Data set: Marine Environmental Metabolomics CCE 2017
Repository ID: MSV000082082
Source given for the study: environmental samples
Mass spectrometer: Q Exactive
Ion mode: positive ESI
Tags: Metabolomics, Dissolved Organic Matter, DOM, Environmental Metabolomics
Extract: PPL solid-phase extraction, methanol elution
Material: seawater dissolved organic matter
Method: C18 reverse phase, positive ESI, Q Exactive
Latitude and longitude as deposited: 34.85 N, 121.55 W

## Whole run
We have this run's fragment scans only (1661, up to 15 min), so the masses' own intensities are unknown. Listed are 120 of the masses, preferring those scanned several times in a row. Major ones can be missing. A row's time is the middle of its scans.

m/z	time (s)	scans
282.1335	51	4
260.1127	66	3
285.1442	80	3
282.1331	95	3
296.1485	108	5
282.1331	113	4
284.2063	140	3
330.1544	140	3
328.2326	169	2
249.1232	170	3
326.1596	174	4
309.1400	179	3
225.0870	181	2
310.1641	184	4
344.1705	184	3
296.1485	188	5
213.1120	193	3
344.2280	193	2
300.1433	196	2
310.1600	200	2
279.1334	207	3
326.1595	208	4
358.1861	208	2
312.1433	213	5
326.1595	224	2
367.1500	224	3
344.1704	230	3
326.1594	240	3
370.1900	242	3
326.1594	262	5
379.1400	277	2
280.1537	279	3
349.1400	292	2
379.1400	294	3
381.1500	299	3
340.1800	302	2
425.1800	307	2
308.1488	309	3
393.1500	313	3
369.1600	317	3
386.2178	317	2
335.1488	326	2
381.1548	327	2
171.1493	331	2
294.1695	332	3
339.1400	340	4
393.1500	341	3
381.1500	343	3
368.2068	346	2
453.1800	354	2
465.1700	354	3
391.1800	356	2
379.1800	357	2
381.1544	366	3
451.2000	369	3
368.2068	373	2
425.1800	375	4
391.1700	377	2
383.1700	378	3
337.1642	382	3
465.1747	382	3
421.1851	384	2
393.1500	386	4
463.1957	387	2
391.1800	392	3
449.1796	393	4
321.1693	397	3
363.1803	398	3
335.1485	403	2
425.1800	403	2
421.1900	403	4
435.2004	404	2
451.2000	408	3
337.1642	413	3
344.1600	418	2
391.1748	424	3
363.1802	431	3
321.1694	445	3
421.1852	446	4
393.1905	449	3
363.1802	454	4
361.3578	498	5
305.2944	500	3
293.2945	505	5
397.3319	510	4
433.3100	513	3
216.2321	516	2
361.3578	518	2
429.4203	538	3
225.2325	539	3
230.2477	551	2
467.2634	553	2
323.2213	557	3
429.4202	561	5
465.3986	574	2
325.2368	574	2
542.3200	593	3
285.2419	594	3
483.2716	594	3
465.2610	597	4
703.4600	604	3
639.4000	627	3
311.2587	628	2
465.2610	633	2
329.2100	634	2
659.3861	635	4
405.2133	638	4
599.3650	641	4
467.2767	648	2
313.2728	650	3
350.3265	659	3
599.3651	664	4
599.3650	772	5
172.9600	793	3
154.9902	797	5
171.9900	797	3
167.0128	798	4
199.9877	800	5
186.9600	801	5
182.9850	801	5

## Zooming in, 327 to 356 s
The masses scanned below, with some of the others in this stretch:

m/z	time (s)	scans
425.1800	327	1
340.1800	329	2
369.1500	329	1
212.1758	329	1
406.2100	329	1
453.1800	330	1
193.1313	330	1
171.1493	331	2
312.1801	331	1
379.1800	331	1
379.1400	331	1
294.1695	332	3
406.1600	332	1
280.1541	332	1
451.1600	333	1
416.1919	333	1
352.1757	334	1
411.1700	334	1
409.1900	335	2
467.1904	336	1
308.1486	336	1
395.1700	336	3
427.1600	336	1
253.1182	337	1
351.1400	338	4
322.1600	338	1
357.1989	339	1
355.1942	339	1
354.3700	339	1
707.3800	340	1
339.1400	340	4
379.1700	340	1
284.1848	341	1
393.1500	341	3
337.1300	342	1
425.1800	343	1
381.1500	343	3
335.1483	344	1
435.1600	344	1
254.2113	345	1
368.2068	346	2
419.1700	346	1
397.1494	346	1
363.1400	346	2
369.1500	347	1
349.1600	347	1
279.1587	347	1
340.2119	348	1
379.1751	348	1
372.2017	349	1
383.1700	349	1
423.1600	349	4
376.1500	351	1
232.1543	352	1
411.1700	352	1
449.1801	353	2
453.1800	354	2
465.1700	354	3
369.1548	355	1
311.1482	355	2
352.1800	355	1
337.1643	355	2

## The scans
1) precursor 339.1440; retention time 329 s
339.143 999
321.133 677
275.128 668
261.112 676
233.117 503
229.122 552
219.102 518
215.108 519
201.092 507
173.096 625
Ion C17H23O7+, likely [M+H]+ of C17H22O7; structure open. Estimated probability 0.94.
Peaks:
339.143: C17H23O7+ (precursor)
321.133: C17H21O6+ (loss of H2O)
275.128: C16H19O4+ (loss of CH2O2 + H2O)
261.112: C15H17O4+ (loss of C2H6O3)
233.117: C14H17O3+
229.122: C15H17O2+
219.102: C13H15O3+
215.108: C14H15O2+
201.092: C13H13O2+
173.096: C12H13O+

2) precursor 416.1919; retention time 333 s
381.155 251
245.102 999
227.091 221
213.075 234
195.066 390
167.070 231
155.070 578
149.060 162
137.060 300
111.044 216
Ion C19H30NO9+, likely [M+NH4]+ of C19H26O9; structure open. Estimated probability 0.97.
Peaks:
381.155: C19H25O8+ (loss of H2O + NH3)
245.102: C11H17O6+
227.091: C11H15O5+
213.075: C10H13O5+
195.066: C10H11O4+
167.070: C9H11O3+
155.070: C8H11O3+
149.060: C9H9O2+
137.060: C8H9O2+
111.044: C6H7O2+

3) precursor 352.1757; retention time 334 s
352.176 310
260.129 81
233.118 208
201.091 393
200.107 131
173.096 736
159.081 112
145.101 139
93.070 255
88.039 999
Ion formula C18H26NO6+; adduct and structure open. Estimated probability 0.99.
Peaks:
352.176: C18H26NO6+ (precursor)
233.118: C14H17O3+
201.091: C13H13O2+
200.107: C13H14NO+
173.096: C12H13O+
159.081: C11H11O+
93.070: C7H9+
88.039: C3H6NO2+

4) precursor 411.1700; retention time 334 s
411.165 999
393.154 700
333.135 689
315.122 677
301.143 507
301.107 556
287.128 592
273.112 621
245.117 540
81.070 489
Probably not a sample metabolite as such: calcium adduct ion, CaC16H34NO6Cl+. Estimated probability 0.74.

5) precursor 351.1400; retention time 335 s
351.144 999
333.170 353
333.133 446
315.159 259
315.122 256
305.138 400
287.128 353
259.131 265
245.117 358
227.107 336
Probably not a sample metabolite as such: calcium adduct ion, CaC18H28O2Cl+. Estimated probability 0.52.

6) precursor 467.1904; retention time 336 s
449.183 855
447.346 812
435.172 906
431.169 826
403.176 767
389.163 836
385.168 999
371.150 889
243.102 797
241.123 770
Ion formula probably C23H31O10+. Estimated probability 0.84.
Peaks:
431.169: C23H27O8+ (loss of 2 H2O)
403.176: C22H27O7+ (loss of CH2O2 + H2O)
371.150: C21H23O6+
243.102: C15H15O3+
241.123: C16H17O2+

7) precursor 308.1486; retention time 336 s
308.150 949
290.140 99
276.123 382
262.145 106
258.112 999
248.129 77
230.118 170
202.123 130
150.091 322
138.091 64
Ion formula C16H22NO5+; adduct and structure open. Estimated probability 1.00.
Peaks:
308.150: C16H22NO5+ (precursor)
290.140: C16H20NO4+ (loss of H2O)
276.123: C15H18NO4+ (loss of CH4O)
258.112: C15H16NO3+
248.129: C14H18NO3+ (loss of C2H4O2)
230.118: C14H16NO2+ (loss of C2H6O3)
202.123: C13H16NO+
150.091: C9H12NO+
138.091: C8H12NO+

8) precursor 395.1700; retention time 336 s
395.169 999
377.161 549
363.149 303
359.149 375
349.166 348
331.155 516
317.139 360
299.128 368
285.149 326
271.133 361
Ion C20H27O8+, likely [M+H]+ of C20H26O8; structure open. Estimated probability 0.96.
Peaks:
395.169: C20H27O8+ (precursor)
359.149: C20H23O6+ (loss of 2 H2O)
349.166: C19H25O6+ (loss of CH2O2)
331.155: C19H23O5+ (loss of CH2O2 + H2O)
317.139: C18H21O5+ (loss of C2H6O3)
299.128: C18H19O4+
285.149: C18H21O3+
271.133: C17H19O3+

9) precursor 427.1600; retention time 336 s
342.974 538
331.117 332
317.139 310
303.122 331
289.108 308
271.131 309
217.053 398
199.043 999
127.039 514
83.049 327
Ion C20H27O10+, likely [M+H]+ of C20H26O10; structure open. Estimated probability 0.85.
Peaks:
331.117: C18H19O6+
317.139: C18H21O5+
303.122: C17H19O5+
289.108: C16H17O5+
127.039: C6H7O3+
83.049: C5H7O+

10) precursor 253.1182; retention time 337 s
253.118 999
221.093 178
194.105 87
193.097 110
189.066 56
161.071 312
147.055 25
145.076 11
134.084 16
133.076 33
Ion formula C12H17N2O4+; adduct and structure open. Estimated probability 1.00.
Peaks:
253.118: C12H17N2O4+ (precursor)
221.093: C11H13N2O3+ (loss of CH4O)
194.105: C10H14N2O2+•
193.097: C10H13N2O2+ (loss of C2H4O2)
189.066: C10H9N2O2+
161.071: C9H9N2O+ (loss of C3H8O3)
147.055: C8H7N2O+
133.076: C8H9N2+

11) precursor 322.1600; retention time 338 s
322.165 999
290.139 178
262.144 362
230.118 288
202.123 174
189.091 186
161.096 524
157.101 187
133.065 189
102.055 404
Fragments with one fitting formula: 102.055 C4H8NO2+. No confident formula. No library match.

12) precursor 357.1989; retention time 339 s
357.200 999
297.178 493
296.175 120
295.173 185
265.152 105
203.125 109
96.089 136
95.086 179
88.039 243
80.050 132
Losses from the precursor: C2H4O2 to 297.178. Fragments with one fitting formula: 95.086 C7H11+, 88.039 C3H6NO2+, 80.050 C5H6N+. No confident formula. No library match.

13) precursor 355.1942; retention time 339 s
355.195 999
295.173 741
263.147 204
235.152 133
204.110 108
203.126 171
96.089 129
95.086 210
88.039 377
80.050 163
Losses from the precursor: C2H4O2 to 295.173. Fragments with one fitting formula: 95.086 C7H11+, 88.039 C3H6NO2+, 80.050 C5H6N+. No confident formula. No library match.

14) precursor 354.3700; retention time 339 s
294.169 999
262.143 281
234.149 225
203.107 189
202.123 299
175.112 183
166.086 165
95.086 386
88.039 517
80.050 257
Fragments with one fitting formula: 95.086 C7H11+, 88.039 C3H6NO2+, 80.050 C5H6N+. No confident formula. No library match.

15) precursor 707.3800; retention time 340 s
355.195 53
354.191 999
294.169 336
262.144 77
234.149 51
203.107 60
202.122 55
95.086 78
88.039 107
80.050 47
Possibly a dimer of the ion at 354.191. Fragments with one fitting formula: 95.086 C7H11+, 88.039 C3H6NO2+. Ranked ion formulas (unconfirmed): C42H51N4O6+ 0.10. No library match.

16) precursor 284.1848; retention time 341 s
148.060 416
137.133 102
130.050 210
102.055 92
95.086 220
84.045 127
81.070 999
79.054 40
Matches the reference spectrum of N-geranyl-L-glutamic acid. Formula C15H26NO4, ion [M]+, structure CC(C)=CCCC(C)=CC[NH2+]C(CCC(=O)O)C(=O)O. Class: Organic acids and derivatives / Carboxylic acids and derivatives.
Peaks:
148.060: C5H10NO4+
137.133: C10H17+
130.050: C5H8NO3+
102.055: C4H8NO2+
95.086: C7H11+
84.045: C4H6NO+
81.070: C6H9+
79.054: C6H7+

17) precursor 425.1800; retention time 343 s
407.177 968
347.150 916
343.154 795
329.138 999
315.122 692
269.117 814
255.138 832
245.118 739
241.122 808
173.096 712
Ion formula C21H29O9+; adduct and structure open. Estimated probability 1.00.
Peaks:
347.150: C19H23O6+ (loss of C2H6O3)
343.154: C20H23O5+
329.138: C19H21O5+
315.122: C18H19O5+
255.138: C17H19O2+
245.118: C15H17O3+
241.122: C16H17O2+
173.096: C12H13O+

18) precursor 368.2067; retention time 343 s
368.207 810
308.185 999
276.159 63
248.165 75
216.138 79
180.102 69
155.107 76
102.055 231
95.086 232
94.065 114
Ion C19H30NO6+, likely [M+H]+ of C19H29NO6; structure open. Estimated probability 0.78.
Peaks:
368.207: C19H30NO6+ (precursor)
308.185: C17H26NO4+ (loss of C2H4O2)
276.159: C16H22NO3+ (loss of C3H8O3)
248.165: C15H22NO2+
216.138: C14H18NO+
180.102: C10H14NO2+
155.107: C9H15O2+
102.055: C4H8NO2+
95.086: C7H11+
94.065: C6H8N+

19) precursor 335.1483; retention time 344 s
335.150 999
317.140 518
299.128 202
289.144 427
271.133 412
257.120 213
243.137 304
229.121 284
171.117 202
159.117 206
Ion C18H23O6+, likely [M+H]+ of C18H22O6; structure open. Estimated probability 0.75.
Peaks:
335.150: C18H23O6+ (precursor)
299.128: C18H19O4+ (loss of 2 H2O)
289.144: C17H21O4+ (loss of CH2O2)
271.133: C17H19O3+ (loss of CH2O2 + H2O)
243.137: C16H19O2+ (loss of C2H4O4)
171.117: C13H15+
159.117: C12H15+

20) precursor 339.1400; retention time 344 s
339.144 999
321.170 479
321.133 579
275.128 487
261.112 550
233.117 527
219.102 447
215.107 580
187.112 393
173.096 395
Probably not a sample metabolite as such: calcium adduct ion, CaC17H28O2Cl+. Estimated probability 0.50.

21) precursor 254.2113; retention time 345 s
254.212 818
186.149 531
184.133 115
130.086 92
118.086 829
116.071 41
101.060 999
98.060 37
Ion formula C15H28NO2+; adduct and structure open. Estimated probability 1.00.
Peaks:
254.212: C15H28NO2+ (precursor)
186.149: C10H20NO2+ (loss of C5H8)
184.133: C10H18NO2+ (loss of C5H10)
130.086: C6H12NO2+
118.086: C5H12NO2+
116.071: C5H10NO2+
101.060: C5H9O2+

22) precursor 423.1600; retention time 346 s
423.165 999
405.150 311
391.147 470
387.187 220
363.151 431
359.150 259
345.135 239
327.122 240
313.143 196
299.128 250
Probably not a sample metabolite as such: calcium adduct ion, CaC16H33NO7S+. Estimated probability 0.58.

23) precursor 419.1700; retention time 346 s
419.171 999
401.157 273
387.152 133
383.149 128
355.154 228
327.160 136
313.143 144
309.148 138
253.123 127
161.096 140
Ion formula C22H27O8+; adduct and structure open. Estimated probability 0.94.
Peaks:
419.171: C22H27O8+ (precursor)
383.149: C22H23O6+ (loss of 2 H2O)
355.154: C21H23O5+ (loss of CH2O2 + H2O)
327.160: C20H23O4+ (loss of C2H4O4)
313.143: C19H21O4+
309.148: C20H21O3+
253.123: C17H17O2+
161.096: C11H13O+
Possible structures for C22H26O8 [M+H]+ (probability):
pseudolaric acid C2, CC(=O)OC12CCC(C(=O)O)=CCC13CCC2C(C)(C=CC=C(C)C(=O)O)OC3=O: 0.06
CC(=O)OC1C2C=C3C(=O)C4(C)CC(C)C(O)(O4)C4C(=O)OC25CC(C)C1(C)OC345: 0.06
something else: 0.88

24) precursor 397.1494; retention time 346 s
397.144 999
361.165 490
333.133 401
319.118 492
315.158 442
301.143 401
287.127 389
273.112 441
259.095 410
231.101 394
Probably not a sample metabolite as such: calcium adduct ion, CaC16H30O7Na+. Estimated probability 0.66.

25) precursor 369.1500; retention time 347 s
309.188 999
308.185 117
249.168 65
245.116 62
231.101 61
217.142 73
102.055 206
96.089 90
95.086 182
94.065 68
Fragments with one fitting formula: 102.055 C4H8NO2+, 95.086 C7H11+, 94.065 C6H8N+. No confident formula. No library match.

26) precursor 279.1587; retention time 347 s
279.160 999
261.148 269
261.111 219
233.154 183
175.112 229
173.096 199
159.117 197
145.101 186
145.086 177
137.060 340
Ion formula C16H23O4+; adduct and structure open. Estimated probability 1.00.
Peaks:
279.160: C16H23O4+ (precursor)
261.148: C16H21O3+ (loss of H2O)
233.154: C15H21O2+ (loss of CH2O2)
175.112: C12H15O+
173.096: C12H13O+
159.117: C12H15+
137.060: C8H9O2+

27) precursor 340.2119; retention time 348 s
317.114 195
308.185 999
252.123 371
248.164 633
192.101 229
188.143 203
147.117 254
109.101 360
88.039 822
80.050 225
Ion C18H30NO5+, likely [M+H]+ of C18H29NO5; structure open. Estimated probability 0.85.
Peaks:
308.185: C17H26NO4+ (loss of CH4O)
252.123: C13H18NO4+ (loss of C5H12O)
248.164: C15H22NO2+ (loss of C3H8O3)
192.101: C11H14NO2+
188.143: C13H18N+
147.117: C11H15+
109.101: C8H13+
88.039: C3H6NO2+
80.050: C5H6N+

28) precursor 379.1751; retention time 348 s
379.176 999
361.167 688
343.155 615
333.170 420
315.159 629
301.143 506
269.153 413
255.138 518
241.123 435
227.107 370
Ion C20H27O7+, likely [M+H]+ of C20H26O7; structure open. Estimated probability 0.91.
Peaks:
379.176: C20H27O7+ (precursor)
343.155: C20H23O5+ (loss of 2 H2O)
333.170: C19H25O5+ (loss of CH2O2)
315.159: C19H23O4+ (loss of CH2O2 + H2O)
301.143: C18H21O4+ (loss of C2H6O3)
269.153: C18H21O2+
255.138: C17H19O2+
241.123: C16H17O2+
227.107: C15H15O2+

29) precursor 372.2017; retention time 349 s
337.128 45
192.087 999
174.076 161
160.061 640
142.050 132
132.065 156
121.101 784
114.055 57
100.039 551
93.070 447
Ion formula C18H30NO7+; adduct and structure open. Another ion of the same compound would help confirm this. Estimated probability 0.94.
Peaks:
192.087: C7H14NO5+
174.076: C7H12NO4+
160.061: C6H10NO4+
142.050: C6H8NO3+
132.065: C5H10NO3+
121.101: C9H13+
114.055: C5H8NO2+
100.039: C4H6NO2+
93.070: C7H9+

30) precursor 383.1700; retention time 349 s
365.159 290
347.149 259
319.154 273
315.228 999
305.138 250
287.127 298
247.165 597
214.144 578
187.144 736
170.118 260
Ion C19H27O8+, likely [M+H]+ of C19H26O8; structure open. Estimated probability 0.79.
Peaks:
365.159: C19H25O7+ (loss of H2O)
347.149: C19H23O6+ (loss of 2 H2O)
319.154: C18H23O5+ (loss of CH2O2 + H2O)
305.138: C17H21O5+ (loss of C2H6O3)
287.127: C17H19O4+

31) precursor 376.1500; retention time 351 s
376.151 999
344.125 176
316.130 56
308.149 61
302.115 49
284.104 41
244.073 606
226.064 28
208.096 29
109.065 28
Ranked ion formulas (unconfirmed): C18H22N3O6+ 0.84. The first would be C18H21N3O6 as [M+H]+. If C18H22N3O6+: peaks explained: 344.125 C17H18N3O5+, 308.149 C16H22NO5+, 284.104 C15H14N3O3+, 208.096 C11H14NO3+, 109.065 C7H9O+. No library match.

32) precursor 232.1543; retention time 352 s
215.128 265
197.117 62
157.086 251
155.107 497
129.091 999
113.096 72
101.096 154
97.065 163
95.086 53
Ion formula C11H22NO4+; adduct and structure open. Estimated probability 1.00.
Peaks:
215.128: C11H19O4+ (loss of NH3)
197.117: C11H17O3+ (loss of H2O + NH3)
155.107: C9H15O2+ (loss of C2H7NO2)
129.091: C7H13O2+
113.096: C7H13O+
101.096: C6H13O+
97.065: C6H9O+
95.086: C7H11+

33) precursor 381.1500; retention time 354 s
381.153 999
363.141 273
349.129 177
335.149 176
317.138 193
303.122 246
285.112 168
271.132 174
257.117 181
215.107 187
Probably not a sample metabolite as such: calcium adduct ion, CaC14H31NO6S+. Estimated probability 0.60.

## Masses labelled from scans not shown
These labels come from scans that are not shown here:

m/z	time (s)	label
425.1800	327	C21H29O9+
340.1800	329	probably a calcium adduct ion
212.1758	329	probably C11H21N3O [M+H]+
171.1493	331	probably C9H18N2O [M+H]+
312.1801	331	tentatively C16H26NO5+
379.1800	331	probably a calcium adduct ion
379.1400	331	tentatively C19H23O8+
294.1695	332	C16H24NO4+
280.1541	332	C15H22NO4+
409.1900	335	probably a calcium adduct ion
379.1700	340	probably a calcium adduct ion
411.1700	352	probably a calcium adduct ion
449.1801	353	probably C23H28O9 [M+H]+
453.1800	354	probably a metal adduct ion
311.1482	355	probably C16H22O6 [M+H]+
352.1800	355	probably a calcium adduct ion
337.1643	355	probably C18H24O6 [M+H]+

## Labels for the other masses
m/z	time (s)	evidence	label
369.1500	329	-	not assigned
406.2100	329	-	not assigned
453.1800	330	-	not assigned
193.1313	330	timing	probably [M+Na]+ of the molecule that gives 171.1493 (C9H18N2O)
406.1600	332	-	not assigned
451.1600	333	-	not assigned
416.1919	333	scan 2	probably C19H26O9 [M+NH4]+
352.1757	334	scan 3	C18H26NO6+
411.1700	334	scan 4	probably a calcium adduct ion
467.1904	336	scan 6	tentatively C23H31O10+
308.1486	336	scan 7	C16H22NO5+
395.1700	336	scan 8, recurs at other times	probably C20H26O8 [M+H]+ (perhaps background, or a peak's tail)
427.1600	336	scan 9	probably C20H26O10 [M+H]+
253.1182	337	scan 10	C12H17N2O4+
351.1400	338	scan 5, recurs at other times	probably a calcium adduct ion (perhaps background, or a peak's tail)
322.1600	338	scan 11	not assigned
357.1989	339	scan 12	not assigned
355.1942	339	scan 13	not assigned
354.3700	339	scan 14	not assigned
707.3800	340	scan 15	not assigned
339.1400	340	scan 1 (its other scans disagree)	probably C17H22O7 [M+H]+
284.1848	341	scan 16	putatively N-geranyl-L-glutamic acid, C15H26NO4 [M]+
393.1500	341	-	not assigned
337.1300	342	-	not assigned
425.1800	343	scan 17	C21H29O9+
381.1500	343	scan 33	probably a calcium adduct ion
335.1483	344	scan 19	probably C18H22O6 [M+H]+
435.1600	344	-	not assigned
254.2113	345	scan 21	C15H28NO2+
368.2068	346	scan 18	probably C19H29NO6 [M+H]+
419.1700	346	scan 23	C22H27O8+
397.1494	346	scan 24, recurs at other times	probably a calcium adduct ion (perhaps background, or a peak's tail)
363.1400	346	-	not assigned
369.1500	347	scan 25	not assigned
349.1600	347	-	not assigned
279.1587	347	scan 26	C16H23O4+
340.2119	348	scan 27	probably C18H29NO5 [M+H]+
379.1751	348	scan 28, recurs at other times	probably C20H26O7 [M+H]+ (perhaps background, or a peak's tail)
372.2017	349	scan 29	probably C18H30NO7+
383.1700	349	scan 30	probably C19H26O8 [M+H]+
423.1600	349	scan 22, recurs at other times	probably a calcium adduct ion (perhaps background, or a peak's tail)
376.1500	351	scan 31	not assigned
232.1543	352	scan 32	C11H22NO4+
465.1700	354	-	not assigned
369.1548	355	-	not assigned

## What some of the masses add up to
- At 331 s, 2 masses probably come from one molecule, C9H18N2O: 171.1493 [M+H]+ and 193.1313 [M+Na]+.